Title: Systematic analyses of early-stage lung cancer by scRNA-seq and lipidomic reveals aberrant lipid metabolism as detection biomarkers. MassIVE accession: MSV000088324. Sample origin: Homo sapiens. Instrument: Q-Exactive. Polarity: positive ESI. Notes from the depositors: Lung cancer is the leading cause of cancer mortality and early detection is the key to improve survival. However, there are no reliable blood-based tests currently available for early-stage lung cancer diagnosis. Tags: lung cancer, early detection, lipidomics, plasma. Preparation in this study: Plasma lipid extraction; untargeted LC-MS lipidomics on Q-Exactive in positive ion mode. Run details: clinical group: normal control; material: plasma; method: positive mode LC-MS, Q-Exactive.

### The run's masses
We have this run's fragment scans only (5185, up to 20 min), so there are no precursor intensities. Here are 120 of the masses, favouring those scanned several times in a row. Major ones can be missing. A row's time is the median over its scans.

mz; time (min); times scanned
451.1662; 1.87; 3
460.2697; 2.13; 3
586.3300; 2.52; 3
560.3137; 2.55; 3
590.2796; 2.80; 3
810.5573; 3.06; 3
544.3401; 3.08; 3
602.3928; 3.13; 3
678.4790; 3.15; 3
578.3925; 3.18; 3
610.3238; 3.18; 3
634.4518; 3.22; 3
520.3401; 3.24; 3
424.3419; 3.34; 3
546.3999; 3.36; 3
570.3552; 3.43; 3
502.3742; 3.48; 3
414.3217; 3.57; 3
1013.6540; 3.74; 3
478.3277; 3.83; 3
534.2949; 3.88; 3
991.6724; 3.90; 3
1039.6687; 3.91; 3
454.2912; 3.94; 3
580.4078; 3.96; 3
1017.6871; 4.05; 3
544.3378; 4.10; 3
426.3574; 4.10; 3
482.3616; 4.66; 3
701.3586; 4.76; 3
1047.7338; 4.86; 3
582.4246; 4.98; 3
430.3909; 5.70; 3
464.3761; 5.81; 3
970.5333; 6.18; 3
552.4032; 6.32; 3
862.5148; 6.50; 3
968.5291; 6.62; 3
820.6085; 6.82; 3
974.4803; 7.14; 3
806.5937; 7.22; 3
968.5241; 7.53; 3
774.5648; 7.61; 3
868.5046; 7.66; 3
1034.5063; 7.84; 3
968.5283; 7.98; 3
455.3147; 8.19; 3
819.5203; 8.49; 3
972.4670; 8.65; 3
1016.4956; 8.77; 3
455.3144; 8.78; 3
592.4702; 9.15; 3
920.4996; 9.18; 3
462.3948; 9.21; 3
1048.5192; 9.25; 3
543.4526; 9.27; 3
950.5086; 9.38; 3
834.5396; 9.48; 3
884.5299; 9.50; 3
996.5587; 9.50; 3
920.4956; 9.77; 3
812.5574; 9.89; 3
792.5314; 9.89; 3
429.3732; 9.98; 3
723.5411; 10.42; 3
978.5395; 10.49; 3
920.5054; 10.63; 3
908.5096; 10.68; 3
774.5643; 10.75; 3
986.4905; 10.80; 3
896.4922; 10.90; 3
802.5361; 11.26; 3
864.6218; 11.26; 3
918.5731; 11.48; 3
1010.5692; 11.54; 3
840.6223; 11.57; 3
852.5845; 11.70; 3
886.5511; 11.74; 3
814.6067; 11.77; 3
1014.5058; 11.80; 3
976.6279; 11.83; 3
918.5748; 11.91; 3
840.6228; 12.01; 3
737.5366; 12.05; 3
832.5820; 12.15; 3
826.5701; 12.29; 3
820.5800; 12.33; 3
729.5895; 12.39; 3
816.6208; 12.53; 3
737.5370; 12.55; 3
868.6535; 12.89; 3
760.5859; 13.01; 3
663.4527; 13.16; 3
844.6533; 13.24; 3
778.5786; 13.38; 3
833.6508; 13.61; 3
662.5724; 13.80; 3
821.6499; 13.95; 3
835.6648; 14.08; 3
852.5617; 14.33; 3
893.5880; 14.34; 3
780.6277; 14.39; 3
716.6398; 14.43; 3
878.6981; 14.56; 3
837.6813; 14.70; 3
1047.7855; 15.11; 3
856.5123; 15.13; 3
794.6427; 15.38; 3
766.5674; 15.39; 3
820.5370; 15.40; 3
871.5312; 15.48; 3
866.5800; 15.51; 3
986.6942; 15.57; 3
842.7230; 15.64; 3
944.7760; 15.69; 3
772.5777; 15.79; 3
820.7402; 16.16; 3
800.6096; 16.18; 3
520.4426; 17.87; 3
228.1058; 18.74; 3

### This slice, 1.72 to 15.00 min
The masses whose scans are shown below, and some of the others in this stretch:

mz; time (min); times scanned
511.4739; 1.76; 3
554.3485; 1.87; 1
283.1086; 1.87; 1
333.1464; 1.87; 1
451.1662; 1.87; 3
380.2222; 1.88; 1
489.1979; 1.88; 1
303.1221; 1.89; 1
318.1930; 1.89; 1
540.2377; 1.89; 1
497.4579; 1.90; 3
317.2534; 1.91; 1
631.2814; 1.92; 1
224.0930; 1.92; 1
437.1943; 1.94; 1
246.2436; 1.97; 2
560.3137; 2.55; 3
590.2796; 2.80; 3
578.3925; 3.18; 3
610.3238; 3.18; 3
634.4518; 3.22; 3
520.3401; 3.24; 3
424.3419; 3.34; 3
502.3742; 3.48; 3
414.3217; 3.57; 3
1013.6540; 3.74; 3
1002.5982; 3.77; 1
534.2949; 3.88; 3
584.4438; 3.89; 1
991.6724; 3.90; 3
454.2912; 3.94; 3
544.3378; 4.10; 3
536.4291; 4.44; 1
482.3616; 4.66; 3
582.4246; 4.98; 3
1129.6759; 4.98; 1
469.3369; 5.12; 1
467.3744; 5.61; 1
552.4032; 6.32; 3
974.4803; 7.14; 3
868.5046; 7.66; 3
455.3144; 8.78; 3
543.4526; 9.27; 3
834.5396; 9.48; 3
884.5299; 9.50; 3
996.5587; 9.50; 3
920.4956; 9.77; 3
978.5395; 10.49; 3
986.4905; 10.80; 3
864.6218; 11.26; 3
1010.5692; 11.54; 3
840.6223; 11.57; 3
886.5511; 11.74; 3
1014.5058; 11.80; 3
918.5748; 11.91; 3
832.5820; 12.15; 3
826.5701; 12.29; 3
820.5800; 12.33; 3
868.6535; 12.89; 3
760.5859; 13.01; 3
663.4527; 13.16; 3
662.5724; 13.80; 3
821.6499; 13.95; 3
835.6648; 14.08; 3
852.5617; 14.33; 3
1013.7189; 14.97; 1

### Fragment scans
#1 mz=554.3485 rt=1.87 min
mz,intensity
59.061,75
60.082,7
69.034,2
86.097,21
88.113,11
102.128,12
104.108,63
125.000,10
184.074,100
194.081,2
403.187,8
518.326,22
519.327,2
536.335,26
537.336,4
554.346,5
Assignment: A weak lead: PC 18:0;O, C26H52NO9P, [M+H]+. Confidence 0.53.
Peaks:
- m/z 554.346 precursor
- m/z 536.335 C26H51NO8P+
- m/z 518.326 C26H49NO7P+
- m/z 125.000 C2H6O4P+
- m/z 104.108 C5H14NO+
- m/z 102.128 C6H16N+
- m/z 88.113 C5H14N+
- m/z 86.097 C5H12N+
- m/z 60.082 C3H10N+

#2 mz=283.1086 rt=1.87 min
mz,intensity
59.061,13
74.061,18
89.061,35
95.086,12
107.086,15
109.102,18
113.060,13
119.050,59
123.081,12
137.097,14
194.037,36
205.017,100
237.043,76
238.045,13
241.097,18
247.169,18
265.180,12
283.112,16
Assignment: Likely formula C16H14N2O3 ([M+H]+, ion C16H15N2O3+). A better scan would help confirm this. Confidence 0.76.
Peaks:
- m/z 283.112 precursor
- m/z 241.097 C14H13N2O2+
- m/z 123.081 C8H11O+
- m/z 119.050 C8H7O+
- m/z 113.060 C6H9O2+
- m/z 107.086 C8H11+
- m/z 74.061 C3H8NO+
- m/z 59.061 C2H7N2+

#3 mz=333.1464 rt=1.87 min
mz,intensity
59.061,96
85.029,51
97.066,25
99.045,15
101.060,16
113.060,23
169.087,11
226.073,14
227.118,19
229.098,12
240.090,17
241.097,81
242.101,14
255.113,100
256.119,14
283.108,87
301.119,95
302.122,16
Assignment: Best ion formula, uncertain: C17H21N2O5+. Confidence 0.59.
Peaks:
- m/z 301.119 C16H17N2O4+
- m/z 283.108 C16H15N2O3+
- m/z 255.113 C15H15N2O2+
- m/z 241.097 C14H13N2O2+
- m/z 240.090 C11H14NO5+
- m/z 229.098 C13H13N2O2+
- m/z 227.118 C14H15N2O+
- m/z 226.073 C10H12NO5+
- m/z 169.087 C9H13O3+
- m/z 113.060 C6H9O2+
- m/z 101.060 C5H9O2+
- m/z 99.045 C5H7O2+
- m/z 97.066 C6H9O+
- m/z 85.029 C4H5O2+
- m/z 59.061 C2H7N2+

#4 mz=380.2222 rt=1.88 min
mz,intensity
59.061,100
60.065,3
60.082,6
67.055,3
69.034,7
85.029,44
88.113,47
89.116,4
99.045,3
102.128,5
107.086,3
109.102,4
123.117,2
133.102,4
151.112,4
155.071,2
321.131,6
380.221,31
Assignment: Best ion formula, uncertain: C24H30NO3+. This ion alone may not settle the call.

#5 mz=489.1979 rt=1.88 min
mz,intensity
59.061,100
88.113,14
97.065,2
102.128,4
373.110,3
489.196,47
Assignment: Best ion formula, uncertain: C20H34NaO12+. This ion alone may not settle the call. Some main peaks are unassigned, so the spectrum may be mixed.

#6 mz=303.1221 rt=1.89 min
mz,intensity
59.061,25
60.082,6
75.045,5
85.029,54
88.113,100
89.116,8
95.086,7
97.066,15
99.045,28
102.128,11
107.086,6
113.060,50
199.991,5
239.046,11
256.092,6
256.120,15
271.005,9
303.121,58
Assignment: Small ions: 107.086 C8H11+, 102.128 C6H16N+, 95.086 C7H11+, 88.113 C5H14N+, 85.029 C4H5O2+, 75.045 C3H7O2+, 60.082 C3H10N+, 59.061 C2H7N2+. Commonly read as 85.029 (the acylcarnitine marker), though other structures fit.

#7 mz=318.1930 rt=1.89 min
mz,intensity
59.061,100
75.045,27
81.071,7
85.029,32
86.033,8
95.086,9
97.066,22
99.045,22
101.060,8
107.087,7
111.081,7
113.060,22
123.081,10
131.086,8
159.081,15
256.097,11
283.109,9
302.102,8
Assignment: Best ion formula, uncertain: C15H28NO6+. A better scan would help confirm this. Confidence 0.71.
Candidates for C15H24O6 [M+NH4]+, with the chance of each:
- 2-[2-(2-prop-2-enoyloxypropoxy)propoxy]propyl prop-2-enoate, C=CC(=O)OCC(C)OCC(C)OCC(C)OC(=O)C=C, p=0.25
- C=CC(=O)OCC(C)OCC(C)OC(C)COC(=O)C=C, p=0.08
- C=CC(=O)OC(C)COCC(C)OCC(C)OC(=O)C=C, p=0.05
- not listed, p=0.62
Peaks:
- m/z 159.081 C11H11O+
- m/z 131.086 C10H11+
- m/z 123.081 C8H11O+
- m/z 113.060 C6H9O2+
- m/z 111.081 C7H11O+
- m/z 107.087 C8H11+
- m/z 101.060 C5H9O2+
- m/z 99.045 C5H7O2+
- m/z 97.066 C6H9O+
- m/z 95.086 C7H11+
- m/z 85.029 C4H5O2+
- m/z 81.071 C6H9+
- m/z 75.045 C3H7O2+

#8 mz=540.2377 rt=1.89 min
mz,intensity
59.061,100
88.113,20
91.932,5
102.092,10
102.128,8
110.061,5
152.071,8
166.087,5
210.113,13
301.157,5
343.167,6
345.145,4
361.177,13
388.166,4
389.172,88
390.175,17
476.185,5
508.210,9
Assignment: Small ions: 102.128 C6H16N+, 88.113 C5H14N+, 59.061 C2H7N2+.

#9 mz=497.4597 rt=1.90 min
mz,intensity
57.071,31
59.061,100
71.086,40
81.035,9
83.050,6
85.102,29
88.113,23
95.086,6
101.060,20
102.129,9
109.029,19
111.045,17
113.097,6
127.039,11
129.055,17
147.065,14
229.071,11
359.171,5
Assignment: Ion formula C31H61O4+; adduct and structure open. A better scan would help confirm this. Confidence 0.91.
Peaks:
- m/z 147.065 C6H11O4+
- m/z 129.055 C6H9O3+
- m/z 127.039 C6H7O3+
- m/z 113.097 C7H13O+
- m/z 111.045 C6H7O2+
- m/z 109.029 C6H5O2+
- m/z 101.060 C5H9O2+
- m/z 95.086 C7H11+
- m/z 85.102 C6H13+
- m/z 83.050 C5H7O+
- m/z 81.035 C5H5O+
- m/z 71.086 C5H11+
- m/z 57.071 C4H9+

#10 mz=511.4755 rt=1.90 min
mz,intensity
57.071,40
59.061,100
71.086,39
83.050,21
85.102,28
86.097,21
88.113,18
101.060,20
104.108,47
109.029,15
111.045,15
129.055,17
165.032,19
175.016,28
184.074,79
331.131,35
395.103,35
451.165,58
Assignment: Small ions: 104.108 C5H14NO+, 88.113 C5H14N+, 86.097 C5H12N+, 85.102 C6H13+, 71.086 C5H11+, 59.061 C2H7N2+, 57.071 C4H9+. Commonly read as 104.108 (choline), though other structures fit.

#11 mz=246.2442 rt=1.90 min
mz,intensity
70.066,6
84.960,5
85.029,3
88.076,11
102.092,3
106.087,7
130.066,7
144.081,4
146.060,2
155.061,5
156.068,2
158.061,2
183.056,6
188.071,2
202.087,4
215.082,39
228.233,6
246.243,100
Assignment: Best ion formula, uncertain: C14H32NO2+. A better scan would help confirm this.

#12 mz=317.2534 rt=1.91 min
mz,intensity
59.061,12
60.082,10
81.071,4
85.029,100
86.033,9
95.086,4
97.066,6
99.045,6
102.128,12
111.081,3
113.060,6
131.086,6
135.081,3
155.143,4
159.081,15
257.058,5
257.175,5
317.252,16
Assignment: Best ion formula, uncertain: C17H34NO4+. What was isolated is the M+1 isotope of that ion. Confidence 0.56.

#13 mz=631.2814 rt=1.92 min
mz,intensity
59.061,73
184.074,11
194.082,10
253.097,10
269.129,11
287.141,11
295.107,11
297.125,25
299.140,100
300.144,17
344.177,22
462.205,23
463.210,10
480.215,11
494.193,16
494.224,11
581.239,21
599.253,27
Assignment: Likely formula C34H38N4O8 ([M+H]+, ion C34H39N4O8+). Confidence 0.75. Class: Tetrapyrroles and derivatives.
Peaks:
- m/z 599.253 C33H35N4O7+
- m/z 581.239 C33H33N4O6+
- m/z 494.193 C26H28N3O7+
- m/z 480.215 C26H30N3O6+
- m/z 462.205 C26H28N3O5+
- m/z 344.177 C22H22N3O+
- m/z 299.140 C17H19N2O3+
- m/z 297.125 C17H17N2O3+
- m/z 287.141 C16H19N2O3+
- m/z 269.129 C16H17N2O2+
- m/z 253.097 C15H13N2O2+
- m/z 194.082 C10H12NO3+
- m/z 59.061 C2H7N2+

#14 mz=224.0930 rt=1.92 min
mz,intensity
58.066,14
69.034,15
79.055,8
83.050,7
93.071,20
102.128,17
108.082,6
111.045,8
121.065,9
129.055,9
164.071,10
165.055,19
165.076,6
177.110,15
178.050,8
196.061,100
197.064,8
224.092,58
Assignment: Best ion formula, uncertain: C11H14NO4+. Confidence 0.76.
Peaks:
- m/z 224.092 precursor
- m/z 196.061 C9H10NO4+
- m/z 178.050 C9H8NO3+
- m/z 165.055 C9H9O3+
- m/z 164.071 C9H10NO2+
- m/z 129.055 C6H9O3+
- m/z 121.065 C8H9O+
- m/z 111.045 C6H7O2+
- m/z 108.082 C7H10N+
- m/z 93.071 C7H9+
- m/z 83.050 C5H7O+
- m/z 79.055 C6H7+
- m/z 69.034 C4H5O+
- m/z 58.066 C3H8N+

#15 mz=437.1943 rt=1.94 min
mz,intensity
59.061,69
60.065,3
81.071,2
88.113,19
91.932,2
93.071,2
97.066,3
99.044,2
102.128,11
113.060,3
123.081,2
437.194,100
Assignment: Small ions: 102.128 C6H16N+, 88.113 C5H14N+, 59.061 C2H7N2+.

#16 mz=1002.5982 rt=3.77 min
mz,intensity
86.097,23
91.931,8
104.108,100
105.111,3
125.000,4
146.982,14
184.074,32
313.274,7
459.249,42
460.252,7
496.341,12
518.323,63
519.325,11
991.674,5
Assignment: Small ions: 104.108 C5H14NO+, 86.097 C5H12N+. Commonly read as 104.108 (choline), though other structures fit.

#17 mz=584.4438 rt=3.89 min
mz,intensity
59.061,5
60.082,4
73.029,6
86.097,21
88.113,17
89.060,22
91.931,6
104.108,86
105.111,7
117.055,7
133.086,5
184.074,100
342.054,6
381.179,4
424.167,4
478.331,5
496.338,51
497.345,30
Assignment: Small ions: 117.055 C5H9O3+, 104.108 C5H14NO+, 89.060 C4H9O2+, 88.113 C5H14N+, 86.097 C5H12N+, 73.029 C3H5O2+, 59.061 C2H7N2+. Commonly read as 104.108 (choline), 89.060 (polyethylene glycol unit), though other structures fit. Formula candidates: C33H63NO5P+ 0.22.

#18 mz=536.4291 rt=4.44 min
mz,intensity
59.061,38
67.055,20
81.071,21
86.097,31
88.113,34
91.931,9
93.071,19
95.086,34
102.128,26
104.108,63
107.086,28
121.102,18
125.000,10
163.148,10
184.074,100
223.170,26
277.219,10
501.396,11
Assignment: Losses from the precursor: H2O + NH3 to 501.396. Small ions: 121.102 C9H13+, 107.086 C8H11+, 104.108 C5H14NO+, 102.128 C6H16N+, 95.086 C7H11+, 93.071 C7H9+, 88.113 C5H14N+, 86.097 C5H12N+, 81.071 C6H9+, 67.055 C5H7+, 59.061 C2H7N2+. Commonly read as 104.108 (choline), though other structures fit.

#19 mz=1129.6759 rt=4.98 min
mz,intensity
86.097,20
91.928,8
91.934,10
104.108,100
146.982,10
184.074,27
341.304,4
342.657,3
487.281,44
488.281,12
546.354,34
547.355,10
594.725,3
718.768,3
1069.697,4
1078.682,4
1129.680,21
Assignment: Small ions: 104.108 C5H14NO+, 86.097 C5H12N+. Commonly read as 104.108 (choline), though other structures fit.

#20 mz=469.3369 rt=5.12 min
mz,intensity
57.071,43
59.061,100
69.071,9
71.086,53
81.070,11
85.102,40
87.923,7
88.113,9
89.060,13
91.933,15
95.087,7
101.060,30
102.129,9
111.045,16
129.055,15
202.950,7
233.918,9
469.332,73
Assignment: Small ions: 102.129 C6H16N+, 95.087 C7H11+, 89.060 C4H9O2+, 88.113 C5H14N+, 85.102 C6H13+, 81.070 C6H9+, 71.086 C5H11+, 69.071 C5H9+, 59.061 C2H7N2+, 57.071 C4H9+.

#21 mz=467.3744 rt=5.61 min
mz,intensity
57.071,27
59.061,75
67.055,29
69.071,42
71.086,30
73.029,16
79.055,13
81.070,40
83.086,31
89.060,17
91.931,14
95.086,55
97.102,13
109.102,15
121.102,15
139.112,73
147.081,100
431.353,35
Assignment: Best ion formula, uncertain: C28H51O5+. A better scan would help confirm this. Confidence 0.87.
Peaks:
- m/z 431.353 C28H47O3+
- m/z 147.081 C10H11O+
- m/z 139.112 C9H15O+
- m/z 121.102 C9H13+
- m/z 109.102 C8H13+
- m/z 97.102 C7H13+
- m/z 95.086 C7H11+
- m/z 83.086 C6H11+
- m/z 81.070 C6H9+
- m/z 79.055 C6H7+
- m/z 73.029 C3H5O2+
- m/z 71.086 C5H11+
- m/z 69.071 C5H9+
- m/z 67.055 C5H7+
- m/z 57.071 C4H9+

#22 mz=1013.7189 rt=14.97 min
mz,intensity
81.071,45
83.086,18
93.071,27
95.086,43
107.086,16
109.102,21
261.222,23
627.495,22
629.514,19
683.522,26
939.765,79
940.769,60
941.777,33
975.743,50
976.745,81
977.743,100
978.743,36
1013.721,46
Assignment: Losses from the precursor: HCl to 977.743. Small ions: 109.102 C8H13+, 107.086 C8H11+, 95.086 C7H11+, 93.071 C7H9+, 83.086 C6H11+, 81.071 C6H9+.

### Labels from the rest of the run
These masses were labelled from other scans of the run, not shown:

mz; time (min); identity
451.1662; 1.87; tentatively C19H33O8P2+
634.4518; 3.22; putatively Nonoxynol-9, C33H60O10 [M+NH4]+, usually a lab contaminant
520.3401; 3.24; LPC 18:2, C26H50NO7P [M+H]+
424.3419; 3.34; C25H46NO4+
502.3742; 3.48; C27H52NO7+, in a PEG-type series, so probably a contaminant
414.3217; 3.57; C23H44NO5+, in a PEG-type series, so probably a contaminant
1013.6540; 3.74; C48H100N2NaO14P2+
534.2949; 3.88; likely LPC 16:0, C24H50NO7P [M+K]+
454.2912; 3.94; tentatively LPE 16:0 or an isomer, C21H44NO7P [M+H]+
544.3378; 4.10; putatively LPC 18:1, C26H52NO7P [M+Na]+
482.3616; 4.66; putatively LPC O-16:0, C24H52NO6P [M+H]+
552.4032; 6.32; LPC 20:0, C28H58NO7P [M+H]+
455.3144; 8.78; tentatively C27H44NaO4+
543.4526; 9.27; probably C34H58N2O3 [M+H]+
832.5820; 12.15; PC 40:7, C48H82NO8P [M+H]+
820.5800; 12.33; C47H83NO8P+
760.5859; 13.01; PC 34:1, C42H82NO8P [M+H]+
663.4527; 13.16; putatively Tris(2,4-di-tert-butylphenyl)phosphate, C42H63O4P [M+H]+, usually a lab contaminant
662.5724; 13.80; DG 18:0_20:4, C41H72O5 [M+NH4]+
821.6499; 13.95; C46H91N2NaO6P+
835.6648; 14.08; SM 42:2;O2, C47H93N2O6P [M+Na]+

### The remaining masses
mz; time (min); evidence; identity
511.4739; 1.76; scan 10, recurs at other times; no label (perhaps background, or a peak's tail)
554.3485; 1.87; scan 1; tentatively PC 18:0;O, C26H52NO9P [M+H]+
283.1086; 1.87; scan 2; probably C16H14N2O3 [M+H]+
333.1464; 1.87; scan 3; tentatively C17H21N2O5+
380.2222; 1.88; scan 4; tentatively C24H30NO3+
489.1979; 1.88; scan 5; tentatively C20H34NaO12+ (the spectrum may be mixed)
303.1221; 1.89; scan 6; no label
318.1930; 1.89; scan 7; tentatively C15H28NO6+
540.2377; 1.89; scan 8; no label
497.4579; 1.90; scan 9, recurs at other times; probably C31H61O4+ (perhaps background, or a peak's tail)
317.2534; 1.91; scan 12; perhaps an isotope peak of C17H34NO4+
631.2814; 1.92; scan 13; probably C34H38N4O8 [M+H]+
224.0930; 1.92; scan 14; tentatively C11H14NO4+
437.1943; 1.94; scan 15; no label
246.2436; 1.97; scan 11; tentatively C14H32NO2+
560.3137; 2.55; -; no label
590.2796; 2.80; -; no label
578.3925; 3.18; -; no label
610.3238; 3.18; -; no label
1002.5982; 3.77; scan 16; no label
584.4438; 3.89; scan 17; no label
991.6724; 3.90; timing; probably [2M+H]+ of the molecule that gives 534.2949 (likely LPC 16:0)
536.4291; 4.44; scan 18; no label
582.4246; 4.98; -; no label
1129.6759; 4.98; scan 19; no label
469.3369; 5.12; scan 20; no label
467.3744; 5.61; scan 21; tentatively C28H51O5+
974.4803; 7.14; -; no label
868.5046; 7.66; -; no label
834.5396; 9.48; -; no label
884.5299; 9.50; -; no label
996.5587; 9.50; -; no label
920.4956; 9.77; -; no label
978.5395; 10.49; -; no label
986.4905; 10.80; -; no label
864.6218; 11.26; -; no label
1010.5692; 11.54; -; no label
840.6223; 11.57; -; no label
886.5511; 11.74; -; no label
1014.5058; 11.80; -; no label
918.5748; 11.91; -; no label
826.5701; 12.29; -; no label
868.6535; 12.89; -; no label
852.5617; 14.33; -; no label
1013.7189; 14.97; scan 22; no label

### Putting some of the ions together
- At 3.88 min, 2 masses probably come from one molecule, likely LPC 16:0 (C24H50NO7P): 534.2949 [M+K]+ and 991.6724 [2M+H]+.